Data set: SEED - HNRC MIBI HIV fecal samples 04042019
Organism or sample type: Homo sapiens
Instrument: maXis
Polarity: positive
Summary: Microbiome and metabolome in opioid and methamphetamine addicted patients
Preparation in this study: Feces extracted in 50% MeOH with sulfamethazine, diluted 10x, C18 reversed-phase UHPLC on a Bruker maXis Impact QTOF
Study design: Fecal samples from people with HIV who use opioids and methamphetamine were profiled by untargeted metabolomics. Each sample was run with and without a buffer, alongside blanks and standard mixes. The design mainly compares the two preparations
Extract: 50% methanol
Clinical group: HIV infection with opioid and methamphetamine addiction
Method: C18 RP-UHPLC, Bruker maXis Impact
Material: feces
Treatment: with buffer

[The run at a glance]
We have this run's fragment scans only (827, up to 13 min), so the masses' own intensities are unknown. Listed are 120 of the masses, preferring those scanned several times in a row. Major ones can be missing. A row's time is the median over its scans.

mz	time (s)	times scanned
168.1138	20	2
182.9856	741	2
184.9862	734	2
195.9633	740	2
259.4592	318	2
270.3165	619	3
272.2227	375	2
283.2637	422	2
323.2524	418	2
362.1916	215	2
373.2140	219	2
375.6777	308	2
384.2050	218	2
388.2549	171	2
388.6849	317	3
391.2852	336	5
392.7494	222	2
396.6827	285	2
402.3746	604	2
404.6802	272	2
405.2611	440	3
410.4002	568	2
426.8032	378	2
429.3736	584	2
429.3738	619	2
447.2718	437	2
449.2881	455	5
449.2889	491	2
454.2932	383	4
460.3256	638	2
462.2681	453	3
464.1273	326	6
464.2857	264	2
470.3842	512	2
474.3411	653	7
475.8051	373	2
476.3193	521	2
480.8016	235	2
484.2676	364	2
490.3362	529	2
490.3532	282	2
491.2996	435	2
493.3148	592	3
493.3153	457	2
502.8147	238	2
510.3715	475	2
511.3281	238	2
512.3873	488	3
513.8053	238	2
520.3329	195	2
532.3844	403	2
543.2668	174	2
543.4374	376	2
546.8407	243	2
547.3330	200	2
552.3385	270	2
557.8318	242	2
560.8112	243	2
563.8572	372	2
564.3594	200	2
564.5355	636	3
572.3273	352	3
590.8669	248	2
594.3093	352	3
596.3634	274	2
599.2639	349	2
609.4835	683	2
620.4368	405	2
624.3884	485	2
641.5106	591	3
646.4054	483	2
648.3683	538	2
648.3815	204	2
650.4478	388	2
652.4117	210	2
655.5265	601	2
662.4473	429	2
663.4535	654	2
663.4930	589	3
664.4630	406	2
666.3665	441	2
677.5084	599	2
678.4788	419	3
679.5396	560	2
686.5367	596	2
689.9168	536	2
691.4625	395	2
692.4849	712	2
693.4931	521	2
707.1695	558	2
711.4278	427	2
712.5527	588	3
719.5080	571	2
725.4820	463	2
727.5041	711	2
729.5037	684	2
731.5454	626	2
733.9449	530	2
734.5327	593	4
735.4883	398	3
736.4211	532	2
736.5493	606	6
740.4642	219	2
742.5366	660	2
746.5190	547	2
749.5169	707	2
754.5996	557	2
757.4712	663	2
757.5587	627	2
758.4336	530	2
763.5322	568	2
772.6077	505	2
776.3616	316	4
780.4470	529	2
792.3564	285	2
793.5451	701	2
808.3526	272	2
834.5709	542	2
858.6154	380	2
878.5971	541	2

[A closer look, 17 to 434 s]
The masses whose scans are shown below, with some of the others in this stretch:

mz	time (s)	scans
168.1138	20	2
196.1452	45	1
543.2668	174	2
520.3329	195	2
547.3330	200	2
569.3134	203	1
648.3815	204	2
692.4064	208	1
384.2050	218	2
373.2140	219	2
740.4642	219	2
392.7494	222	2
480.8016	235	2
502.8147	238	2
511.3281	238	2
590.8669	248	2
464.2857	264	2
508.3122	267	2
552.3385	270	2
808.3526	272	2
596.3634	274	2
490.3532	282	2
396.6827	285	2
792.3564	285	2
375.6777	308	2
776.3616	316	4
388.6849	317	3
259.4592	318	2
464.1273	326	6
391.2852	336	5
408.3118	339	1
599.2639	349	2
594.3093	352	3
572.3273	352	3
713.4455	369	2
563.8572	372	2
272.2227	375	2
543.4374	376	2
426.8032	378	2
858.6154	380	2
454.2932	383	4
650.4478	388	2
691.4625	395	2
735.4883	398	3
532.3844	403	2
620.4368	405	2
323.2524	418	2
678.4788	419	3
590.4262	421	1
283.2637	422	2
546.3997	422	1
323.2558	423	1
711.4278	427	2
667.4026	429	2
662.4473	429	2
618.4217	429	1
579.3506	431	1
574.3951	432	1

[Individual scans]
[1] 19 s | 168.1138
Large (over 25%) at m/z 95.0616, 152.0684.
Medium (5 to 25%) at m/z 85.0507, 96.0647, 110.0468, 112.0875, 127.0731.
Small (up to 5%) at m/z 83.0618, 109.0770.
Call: C8H14N3O+; most likely C8H13N3O as [M+H]+. No structure assigned.
Peaks:
  112.0875 C5H10N3+ loss of C3H4O
  109.0770 C6H9N2+ loss of C2H5NO
  95.0616 C5H7N2+ loss of C3H7NO

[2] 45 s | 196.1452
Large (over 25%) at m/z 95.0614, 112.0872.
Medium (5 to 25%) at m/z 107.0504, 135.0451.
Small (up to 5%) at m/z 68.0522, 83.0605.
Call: C10H18N3O+; most likely C10H17N3O as [M+H]+. No structure assigned. Class: Fatty Acyls.
Peaks:
  112.0872 C5H10N3+ loss of C5H8O
  107.0504 C7H7O+ loss of C3H11N3
  95.0614 C5H7N2+
  83.0605 C4H7N2+

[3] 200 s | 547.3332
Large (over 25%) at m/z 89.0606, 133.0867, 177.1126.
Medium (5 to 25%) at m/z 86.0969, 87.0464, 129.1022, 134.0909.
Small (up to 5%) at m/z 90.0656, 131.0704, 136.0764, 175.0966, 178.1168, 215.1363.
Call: Likely dodecaethylene glycol, OCCOCCOCCOCCOCCOCCOCCOCCOCCOCCOCCOCCO (C24H50O13, [M+H]+).
Peaks:
  177.1126 C8H17O4+ (*CCOCCOCCOCCO)
  89.0606 C4H9O2+ (*CCOCCO)
Chance of each structure for C24H50O13 [M+H]+:
  dodecaethylene glycol, OCCOCCOCCOCCOCCOCCOCCOCCOCCOCCOCCOCCO (0.81)
  none of these (0.19)

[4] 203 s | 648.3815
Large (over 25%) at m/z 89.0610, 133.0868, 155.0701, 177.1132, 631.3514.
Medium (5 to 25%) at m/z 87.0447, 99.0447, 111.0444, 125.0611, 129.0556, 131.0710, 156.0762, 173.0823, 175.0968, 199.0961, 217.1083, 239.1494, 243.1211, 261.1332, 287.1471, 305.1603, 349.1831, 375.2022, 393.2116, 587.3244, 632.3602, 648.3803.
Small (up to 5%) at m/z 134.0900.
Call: C28H58NO15+; most likely C28H54O15 as [M+NH4]+. No structure assigned.
Peaks:
  648.3803 C28H58NO15+ (precursor)
  349.1831 C23H25O3+
  305.1603 C14H25O7+
  239.1494 C10H23O6+
  217.1083 C10H17O5+
  177.1132 C8H17O4+
  175.0968 C8H15O4+
  173.0823 C8H13O4+
  155.0701 C8H11O3+
  131.0710 C6H11O3+
  129.0556 C6H9O3+
  125.0611 C7H9O2+
  111.0444 C6H7O2+
  99.0447 C5H7O2+
  89.0610 C4H9O2+
  87.0447 C4H7O2+
Chance of each structure for C28H54O15 [M+NH4]+:
  OCCOCCOCCOCCOCCOCCOC1COC2C(OCCOCCOCCOCCOCCO)COC12 (in silico) (0.08)
  O=C(O)CCCCC(=O)OCCOCCOCCOCCOCCOCCOCCOCCOCCOCCOCCO (0.05)
  none of these (0.87)

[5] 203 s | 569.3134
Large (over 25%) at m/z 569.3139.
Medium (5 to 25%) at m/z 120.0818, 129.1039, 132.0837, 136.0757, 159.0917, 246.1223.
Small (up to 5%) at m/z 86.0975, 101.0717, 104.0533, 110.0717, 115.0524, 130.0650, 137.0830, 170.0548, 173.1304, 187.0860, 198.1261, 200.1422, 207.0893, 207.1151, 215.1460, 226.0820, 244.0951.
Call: Appears at about the same time as scan 3, and the two masses fit one molecule, C24H50O13, as [M+H]+ there and [M+Na]+ here. From this scan alone: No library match. No formula scored well. Low-mass fragments fit 159.0917 C10H11N2+, 130.0650 C9H8N+, 120.0818 C8H10N+, 110.0717 C5H8N3+, 101.0717 C4H9N2O+, 86.0975 C5H12N+.

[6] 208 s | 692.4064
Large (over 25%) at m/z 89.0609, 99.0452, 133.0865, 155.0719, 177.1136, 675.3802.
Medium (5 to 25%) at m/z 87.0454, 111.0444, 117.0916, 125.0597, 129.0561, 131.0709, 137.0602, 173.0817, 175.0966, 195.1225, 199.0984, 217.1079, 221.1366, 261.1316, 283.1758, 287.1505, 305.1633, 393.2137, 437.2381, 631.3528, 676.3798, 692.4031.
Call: C30H62NO16+; most likely C30H58O16 as [M+NH4]+. No structure assigned.
Peaks:
  692.4031 C30H62NO16+ (precursor)
  676.3798 C29H58NO16+ loss of CH4
  675.3802 C30H59O16+ loss of NH3
  305.1633 C17H23NO4+•
  287.1505 C14H23O6+
  283.1758 C12H27O7+
  217.1079 C10H17O5+
  199.0984 C10H15O4+
  177.1136 C8H17O4+
  175.0966 C8H15O4+
  173.0817 C8H13O4+
  155.0719 C8H11O3+
  137.0602 C8H9O2+
  131.0709 C6H11O3+
  129.0561 C6H9O3+
  125.0597 C7H9O2+
  117.0916 C6H13O2+
  111.0444 C6H7O2+
  99.0452 C5H7O2+
  89.0609 C4H9O2+
  87.0454 C4H7O2+
Chance of each structure for C30H58O16 [M+NH4]+:
  OCCOCCOCCOCCOCCOCCOC1COC2C(OCCOCCOCCOCCOCCOCCO)COC12 (in silico) (0.08)
  O=C(O)CCCCC(=O)OCCOCCOCCOCCOCCOCCOCCOCCOCCOCCOCCOCCO (0.04)
  O=C(CCCCC(=O)OCCOCCOCCOCCOCCOCCO)OCCOCCOCCOCCOCCOCCO (in silico) (0.03)
  none of these (0.85)

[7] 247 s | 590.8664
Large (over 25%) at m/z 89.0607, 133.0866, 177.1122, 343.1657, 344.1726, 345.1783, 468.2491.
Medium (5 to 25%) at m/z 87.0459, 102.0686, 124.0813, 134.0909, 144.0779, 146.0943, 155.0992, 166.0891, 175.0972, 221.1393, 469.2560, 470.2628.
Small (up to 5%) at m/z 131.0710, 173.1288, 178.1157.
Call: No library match. No formula scored well. Low-mass fragments fit 89.0607 C4H9O2+.

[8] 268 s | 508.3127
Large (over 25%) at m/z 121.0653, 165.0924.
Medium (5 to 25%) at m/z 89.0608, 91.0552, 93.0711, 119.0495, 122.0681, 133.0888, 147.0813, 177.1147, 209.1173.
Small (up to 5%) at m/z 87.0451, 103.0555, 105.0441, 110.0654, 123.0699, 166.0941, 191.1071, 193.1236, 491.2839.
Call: Composition C24H46NO10+; not identified further. Class: Phenol ethers.
Peaks:
  209.1173 C12H17O3+
  165.0924 C10H13O2+
  147.0813 C10H11O+
  121.0653 C8H9O+
  119.0495 C8H7O+
  93.0711 C7H9+
  91.0552 C7H7+
  89.0608 C4H9O2+

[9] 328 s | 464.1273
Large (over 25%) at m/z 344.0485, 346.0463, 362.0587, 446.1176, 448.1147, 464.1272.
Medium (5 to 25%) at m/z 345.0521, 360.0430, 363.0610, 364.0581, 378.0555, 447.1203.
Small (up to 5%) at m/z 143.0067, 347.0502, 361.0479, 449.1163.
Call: C23H24ClFNO6+; most likely C23H23ClFNO6 as [M+H]+. No structure assigned. Class: Quinolines and derivatives.
Peaks:
  464.1272 C23H24ClFNO6+ (precursor)
  446.1176 C23H22ClFNO5+ loss of H2O
  378.0555 C18H14ClFNO5+ loss of C5H10O
  362.0587 C21H13ClNO3+
  360.0430 C18H13ClO6+•
  346.0463 C21H10ClFNO+
Chance of each structure for C23H23ClFNO6 [M+H]+:
  COc1cc2c(cc1Cc1cccc(Cl)c1F)c(=O)c(C(=O)O)cn2C(CO)C(C)CO (in silico) (0.18)
  COc1cc(Cc2cccc(Cl)c2F)c2c(c1)N(C(CO)C(C)C)C(=O)C(C(=O)O)C2=O (0.03)
  none of these (0.79)

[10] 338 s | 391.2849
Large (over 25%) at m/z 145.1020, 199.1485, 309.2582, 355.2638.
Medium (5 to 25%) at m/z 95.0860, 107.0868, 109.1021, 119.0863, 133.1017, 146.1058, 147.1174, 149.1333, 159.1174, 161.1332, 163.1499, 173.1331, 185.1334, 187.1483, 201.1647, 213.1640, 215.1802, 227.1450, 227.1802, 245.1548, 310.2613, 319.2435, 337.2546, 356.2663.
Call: [M+H]+ of 12-Ketolithocholic acid (C24H38O4); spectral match. CC(CCC(=O)O)C1CCC2C3CCC4CC(O)CCC4(C)C3CC(=O)C12C Isomers are not excluded.
Peaks:
  355.2638 C24H35O2+ loss of 2 H2O
  337.2546 C24H33O+ loss of 3 H2O
  319.2435 C24H31+
  309.2582 C23H33+
  245.1548 C16H21O2+
  227.1802 C17H23+
  215.1802 C16H23+
  213.1640 C16H21+
  201.1647 C15H21+
  199.1485 C15H19+
  187.1483 C14H19+
  185.1334 C14H17+
  173.1331 C13H17+
  163.1499 C12H19+
  161.1332 C12H17+
  159.1174 C12H15+
  149.1333 C11H17+
  147.1174 C11H15+
  145.1020 C11H13+
  119.0863 C9H11+
  109.1021 C8H13+
  107.0868 C8H11+
  95.0860 C7H11+

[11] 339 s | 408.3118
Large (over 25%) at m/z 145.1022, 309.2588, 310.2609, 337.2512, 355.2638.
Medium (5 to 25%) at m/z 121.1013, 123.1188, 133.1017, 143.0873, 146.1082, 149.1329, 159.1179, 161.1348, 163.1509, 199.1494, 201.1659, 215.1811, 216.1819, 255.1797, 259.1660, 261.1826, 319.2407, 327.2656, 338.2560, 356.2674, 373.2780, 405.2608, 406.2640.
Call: Comes out with scan 10, and the two masses fit one molecule, C24H38O4, as [M+H]+ there and [M+NH4]+ here. So this ion is probably C24H42NO4+.
Peaks:
  355.2638 C24H35O2+ loss of 2 H2O + NH3
  309.2588 C23H33+
  215.1811 C16H23+
  199.1494 C15H19+
  159.1179 C12H15+
  149.1329 C11H17+
  145.1022 C11H13+
  121.1013 C9H13+

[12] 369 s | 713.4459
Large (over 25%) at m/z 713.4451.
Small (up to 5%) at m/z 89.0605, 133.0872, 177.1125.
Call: C36H66NaO12+; most likely C36H66O12 as [M+Na]+. No structure assigned. Another ion of the same compound would help confirm this.
Peaks:
  713.4451 C36H66NaO12+ (precursor)
  177.1125 C8H17O4+
  89.0605 C4H9O2+

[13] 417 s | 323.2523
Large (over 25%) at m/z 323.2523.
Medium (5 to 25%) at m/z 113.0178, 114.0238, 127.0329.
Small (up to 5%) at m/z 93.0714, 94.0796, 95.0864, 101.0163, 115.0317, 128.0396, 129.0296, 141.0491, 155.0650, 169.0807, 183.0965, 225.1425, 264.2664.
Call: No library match. Ranked ion formulas (unconfirmed): C19H35N2S+ 0.15. Low-mass fragments fit 95.0864 C7H11+.

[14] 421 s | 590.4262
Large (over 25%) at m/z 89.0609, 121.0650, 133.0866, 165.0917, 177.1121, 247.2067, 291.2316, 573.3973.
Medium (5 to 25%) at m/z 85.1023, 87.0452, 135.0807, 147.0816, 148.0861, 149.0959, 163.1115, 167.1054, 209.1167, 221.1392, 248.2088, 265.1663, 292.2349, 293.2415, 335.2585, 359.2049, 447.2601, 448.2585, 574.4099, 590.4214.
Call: [M+NH4]+ of C31H56O9; a weak lead is CCCCCCCCCc1ccc(OCCOCCOCCOCCOCCOCCOCCOCCO)cc1 or something close to it. Class: Phenol ethers.
Peaks:
  448.2585 C21H38NO9+
  447.2601 C22H39O9+
  265.1663 C12H25O6+
  247.2067 C17H27O+
  165.0917 C10H13O2+
  149.0959 C10H13O+
  147.0816 C10H11O+
  135.0807 C9H11O+
  121.0650 C8H9O+
  87.0452 C4H7O2+
  85.1023 C6H13+
Chance of each structure for C31H56O9 [M+NH4]+:
  CCCCCCCCCc1ccc(OCCOCCOCCOCCOCCOCCOCCOCCO)cc1 (0.30)
  CCCCCCC(C)(C)c1ccc(OCCOCCOCCOCCOCCOCCOCCOCCO)cc1 (0.20)
  none of these (0.50)

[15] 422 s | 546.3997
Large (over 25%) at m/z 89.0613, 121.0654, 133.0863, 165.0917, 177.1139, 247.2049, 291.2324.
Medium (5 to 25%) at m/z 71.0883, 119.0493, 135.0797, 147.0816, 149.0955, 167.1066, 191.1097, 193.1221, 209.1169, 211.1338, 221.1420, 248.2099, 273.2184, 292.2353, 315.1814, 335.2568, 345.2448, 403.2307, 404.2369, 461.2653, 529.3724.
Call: Ion formula probably C29H56NO8+. This scan alone may not settle the call.
Peaks:
  315.1814 C16H27O6+
  291.2324 C19H31O2+
  221.1420 C13H19NO2+•
  211.1338 C12H19O3+
  167.1066 C10H15O2+
  165.0917 C10H13O2+
  147.0816 C10H11O+
  121.0654 C8H9O+
  119.0493 C8H7O+
Chance of each structure for C29H52O8 [M+NH4]+:
  CCCCCCCCCc1ccc(OCCOCCOCCOCCOCCOCCOCCO)cc1 (0.23)
  none of these (0.77)

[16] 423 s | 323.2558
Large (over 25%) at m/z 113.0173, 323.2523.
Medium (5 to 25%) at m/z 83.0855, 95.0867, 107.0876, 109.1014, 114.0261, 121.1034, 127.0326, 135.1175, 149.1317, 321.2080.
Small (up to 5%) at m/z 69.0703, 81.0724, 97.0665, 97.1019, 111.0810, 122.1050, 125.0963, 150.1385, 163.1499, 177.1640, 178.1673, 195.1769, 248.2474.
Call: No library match. No formula scored well. Low-mass fragments fit 111.0810 C7H11O+, 109.1014 C8H13+, 97.1019 C7H13+, 95.0867 C7H11+, 83.0855 C6H11+, 69.0703 C5H9+.

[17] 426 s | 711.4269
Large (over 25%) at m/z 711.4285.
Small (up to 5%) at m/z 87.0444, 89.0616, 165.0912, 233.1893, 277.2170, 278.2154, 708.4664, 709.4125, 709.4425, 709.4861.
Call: Ion formula probably C36H64NaO12+. Another ion of the same compound would help confirm this.

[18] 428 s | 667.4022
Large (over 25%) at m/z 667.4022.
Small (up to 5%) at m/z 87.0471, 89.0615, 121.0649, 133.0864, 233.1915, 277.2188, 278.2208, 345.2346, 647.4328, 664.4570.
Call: Composition C34H60NaO11+; not identified further. Another ion of the same compound would help confirm this.

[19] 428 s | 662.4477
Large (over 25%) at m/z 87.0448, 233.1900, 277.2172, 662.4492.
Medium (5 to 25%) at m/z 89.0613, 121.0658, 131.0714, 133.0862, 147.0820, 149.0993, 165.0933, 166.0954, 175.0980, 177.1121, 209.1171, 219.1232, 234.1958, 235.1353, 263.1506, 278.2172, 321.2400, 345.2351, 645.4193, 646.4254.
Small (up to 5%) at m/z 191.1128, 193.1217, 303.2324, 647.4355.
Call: [M+NH4]+ of C34H60O11; a weak lead is CCCCCCCCc1ccc(OCCOCCOCCOCCOCCOCCOCCOCCOCCOC(C)=O)cc1 or something close to it.
Peaks:
  662.4492 C34H64NO11+ (precursor)
  303.2324 C20H31O2+
  277.2172 C18H29O2+
  263.1506 C12H23O6+
  233.1900 C16H25O+
  219.1232 C10H19O5+
  177.1121 C8H17O4+
  175.0980 C8H15O4+
  147.0820 C10H11O+
  131.0714 C6H11O3+
  121.0658 C8H9O+
  87.0448 C4H7O2+
Chance of each structure for C34H60O11 [M+NH4]+:
  CCCCCCCCc1ccc(OCCOCCOCCOCCOCCOCCOCCOCCOCCOC(C)=O)cc1 (0.22)
  CC(=O)OCCOCCOCCOCCOCCOCCOCCOCCOCCOc1ccc(C(C)(C)CC(C)(C)C)cc1 (in silico) (0.06)
  none of these (0.72)

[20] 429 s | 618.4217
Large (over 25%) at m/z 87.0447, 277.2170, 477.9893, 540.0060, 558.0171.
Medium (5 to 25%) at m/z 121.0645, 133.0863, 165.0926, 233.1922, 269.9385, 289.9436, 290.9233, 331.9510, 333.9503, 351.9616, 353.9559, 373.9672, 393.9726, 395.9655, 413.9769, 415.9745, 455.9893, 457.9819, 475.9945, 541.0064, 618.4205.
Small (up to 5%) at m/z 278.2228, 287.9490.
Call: Composition C32H60NO10+; not identified further. Much of the strong signal is not assigned to this ion.

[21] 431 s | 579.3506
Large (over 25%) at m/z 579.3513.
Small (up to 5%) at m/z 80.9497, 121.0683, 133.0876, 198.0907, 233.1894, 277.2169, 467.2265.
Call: C30H52NaO9+; most likely C30H52O9 as [M+Na]+. No structure assigned. Another ion of the same compound would help confirm this.
Peaks:
  579.3513 C30H52NaO9+ (precursor)
  467.2265 C22H36NaO9+
  277.2169 C18H29O2+
  233.1894 C14H26NaO+
  198.0907 C10H14O4+•

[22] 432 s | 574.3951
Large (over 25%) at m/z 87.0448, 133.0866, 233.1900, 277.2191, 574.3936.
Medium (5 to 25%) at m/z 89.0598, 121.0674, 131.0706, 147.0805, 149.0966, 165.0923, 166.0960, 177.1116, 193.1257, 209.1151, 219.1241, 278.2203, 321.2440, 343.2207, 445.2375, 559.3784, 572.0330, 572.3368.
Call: Appears at about the same time as scan 21, and the two masses fit one molecule, C30H52O9, as [M+Na]+ there and [M+NH4]+ here. [M+NH4]+ of C30H52O9; best candidate, uncertain: CCCCCCCCc1ccc(OCCOCCOCCOCCOCCOCCOCCOC(C)=O)cc1. This scan alone may not settle the call.
Peaks:
  574.3936 C30H56NO9+ (precursor)
  321.2440 C20H33O3+
  219.1241 C10H19O5+
  165.0923 C10H13O2+
  149.0966 C10H13O+
  147.0805 C10H11O+
  131.0706 C6H11O3+
  89.0598 C4H9O2+
  87.0448 C4H7O2+
Chance of each structure for C30H52O9 [M+NH4]+:
  CCCCCCCCc1ccc(OCCOCCOCCOCCOCCOCCOCCOC(C)=O)cc1 (0.51)
  none of these (0.49)

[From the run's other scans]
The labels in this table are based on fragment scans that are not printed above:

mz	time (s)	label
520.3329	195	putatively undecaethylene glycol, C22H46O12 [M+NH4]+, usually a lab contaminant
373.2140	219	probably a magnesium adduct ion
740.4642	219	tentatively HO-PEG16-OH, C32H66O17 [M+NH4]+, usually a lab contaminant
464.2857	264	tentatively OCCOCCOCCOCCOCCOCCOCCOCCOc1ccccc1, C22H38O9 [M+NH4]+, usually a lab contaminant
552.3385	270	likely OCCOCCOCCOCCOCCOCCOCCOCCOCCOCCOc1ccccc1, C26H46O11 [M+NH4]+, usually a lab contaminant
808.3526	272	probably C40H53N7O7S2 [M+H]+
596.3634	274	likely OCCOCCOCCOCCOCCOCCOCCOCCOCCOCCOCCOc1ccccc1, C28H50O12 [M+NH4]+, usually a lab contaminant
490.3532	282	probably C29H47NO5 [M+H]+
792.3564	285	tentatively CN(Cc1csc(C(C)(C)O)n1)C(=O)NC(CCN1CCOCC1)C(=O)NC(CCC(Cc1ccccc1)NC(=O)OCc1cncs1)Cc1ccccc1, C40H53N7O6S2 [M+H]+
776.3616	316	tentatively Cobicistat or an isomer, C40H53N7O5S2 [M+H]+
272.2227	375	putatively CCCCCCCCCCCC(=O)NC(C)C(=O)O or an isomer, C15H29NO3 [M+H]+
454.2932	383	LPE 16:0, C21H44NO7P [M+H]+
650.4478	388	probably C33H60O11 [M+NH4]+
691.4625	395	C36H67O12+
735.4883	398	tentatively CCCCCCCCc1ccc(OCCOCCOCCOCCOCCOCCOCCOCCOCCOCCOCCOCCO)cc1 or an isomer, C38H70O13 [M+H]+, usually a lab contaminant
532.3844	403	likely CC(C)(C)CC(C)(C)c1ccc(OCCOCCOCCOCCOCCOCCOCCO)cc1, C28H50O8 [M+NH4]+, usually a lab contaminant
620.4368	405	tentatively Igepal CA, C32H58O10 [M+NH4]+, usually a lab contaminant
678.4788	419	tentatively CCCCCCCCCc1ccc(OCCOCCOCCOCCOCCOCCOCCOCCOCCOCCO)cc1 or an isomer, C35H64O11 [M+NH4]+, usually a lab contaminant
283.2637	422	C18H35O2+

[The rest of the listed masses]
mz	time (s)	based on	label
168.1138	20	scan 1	probably C8H13N3O [M+H]+
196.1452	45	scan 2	probably C10H17N3O [M+H]+
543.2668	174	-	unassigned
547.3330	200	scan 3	likely dodecaethylene glycol, C24H50O13 [M+H]+, usually a lab contaminant
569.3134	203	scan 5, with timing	probably [M+Na]+ of the molecule that gives 547.3330 (likely dodecaethylene glycol), usually a lab contaminant
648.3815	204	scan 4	probably C28H54O15 [M+NH4]+
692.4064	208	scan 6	probably C30H58O16 [M+NH4]+
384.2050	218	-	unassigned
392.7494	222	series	likely an ethoxylated polymer, in a series with steps of C2H4O
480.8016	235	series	likely an ethoxylated polymer, in a series with steps of C2H4O
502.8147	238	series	likely an ethoxylated polymer, in a series with steps of C2H4O
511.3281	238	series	likely an ethoxylated polymer, in a series with steps of C2H4O
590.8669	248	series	likely an ethoxylated polymer, in a series with steps of C2H4O
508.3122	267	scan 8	C24H46NO10+, in a PEG-type series, so probably a contaminant
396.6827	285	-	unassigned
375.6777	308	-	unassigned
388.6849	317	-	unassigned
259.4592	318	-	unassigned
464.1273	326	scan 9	probably C23H23ClFNO6 [M+H]+
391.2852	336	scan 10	putatively 12-Ketolithocholic acid, C24H38O4 [M+H]+
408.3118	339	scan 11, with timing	probably [M+NH4]+ of the molecule that gives 391.2852 (putatively 12-Ketolithocholic acid)
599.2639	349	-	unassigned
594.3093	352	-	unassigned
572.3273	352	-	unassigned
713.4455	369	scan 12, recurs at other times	probably C36H66O12 [M+Na]+ (perhaps background, or a peak's tail)
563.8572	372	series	likely an ethoxylated polymer, in a series with steps of C2H4O
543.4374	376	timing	probably [2M+H]+ of the molecule that gives 272.2227 (putatively CCCCCCCCCCCC(=O)NC(C)C(=O)O or an isomer)
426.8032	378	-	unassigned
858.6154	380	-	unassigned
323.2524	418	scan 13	unassigned
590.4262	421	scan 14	tentatively CCCCCCCCCc1ccc(OCCOCCOCCOCCOCCOCCOCCOCCO)cc1 or an isomer, C31H56O9 [M+NH4]+, usually a lab contaminant
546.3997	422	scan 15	tentatively C29H56NO8+
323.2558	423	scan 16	unassigned
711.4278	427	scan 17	tentatively C36H64NaO12+
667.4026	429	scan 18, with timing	probably [M+Na]+ of the molecule that gives 662.4473 (C34H60O11), usually a lab contaminant
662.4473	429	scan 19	tentatively CCCCCCCCc1ccc(OCCOCCOCCOCCOCCOCCOCCOCCOCCOC(C)=O)cc1 or an isomer, C34H60O11 [M+NH4]+, usually a lab contaminant
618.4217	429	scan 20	probably C32H60NO10+ (the spectrum may be mixed)
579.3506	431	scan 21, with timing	probably [M+Na]+ of the molecule that gives 574.3951 (C30H52O9), usually a lab contaminant
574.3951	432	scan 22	tentatively CCCCCCCCc1ccc(OCCOCCOCCOCCOCCOCCOCCOC(C)=O)cc1, C30H52O9 [M+NH4]+, usually a lab contaminant

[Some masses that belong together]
- At 200 s, 2 masses probably come from one molecule, likely dodecaethylene glycol (C24H50O13), usually a lab contaminant: 547.3330 [M+H]+ and 569.3134 [M+Na]+.
- At 336 s, 2 masses probably come from one molecule, putatively 12-Ketolithocholic acid (C24H38O4): 391.2852 [M+H]+ and 408.3118 [M+NH4]+.
- At 375 s, 2 masses probably come from one molecule, putatively CCCCCCCCCCCC(=O)NC(C)C(=O)O or an isomer (C15H29NO3): 272.2227 [M+H]+ and 543.4374 [2M+H]+.
- At 429 s, 2 masses probably come from one molecule, tentatively CCCCCCCCc1ccc(OCCOCCOCCOCCOCCOCCOCCOCCOCCOC(C)=O)cc1 or an isomer (C34H60O11), usually a lab contaminant: 662.4473 [M+NH4]+ and 667.4026 [M+Na]+.
- At 432 s, 2 masses probably come from one molecule, tentatively CCCCCCCCc1ccc(OCCOCCOCCOCCOCCOCCOCCOC(C)=O)cc1 (C30H52O9), usually a lab contaminant: 574.3951 [M+NH4]+ and 579.3506 [M+Na]+.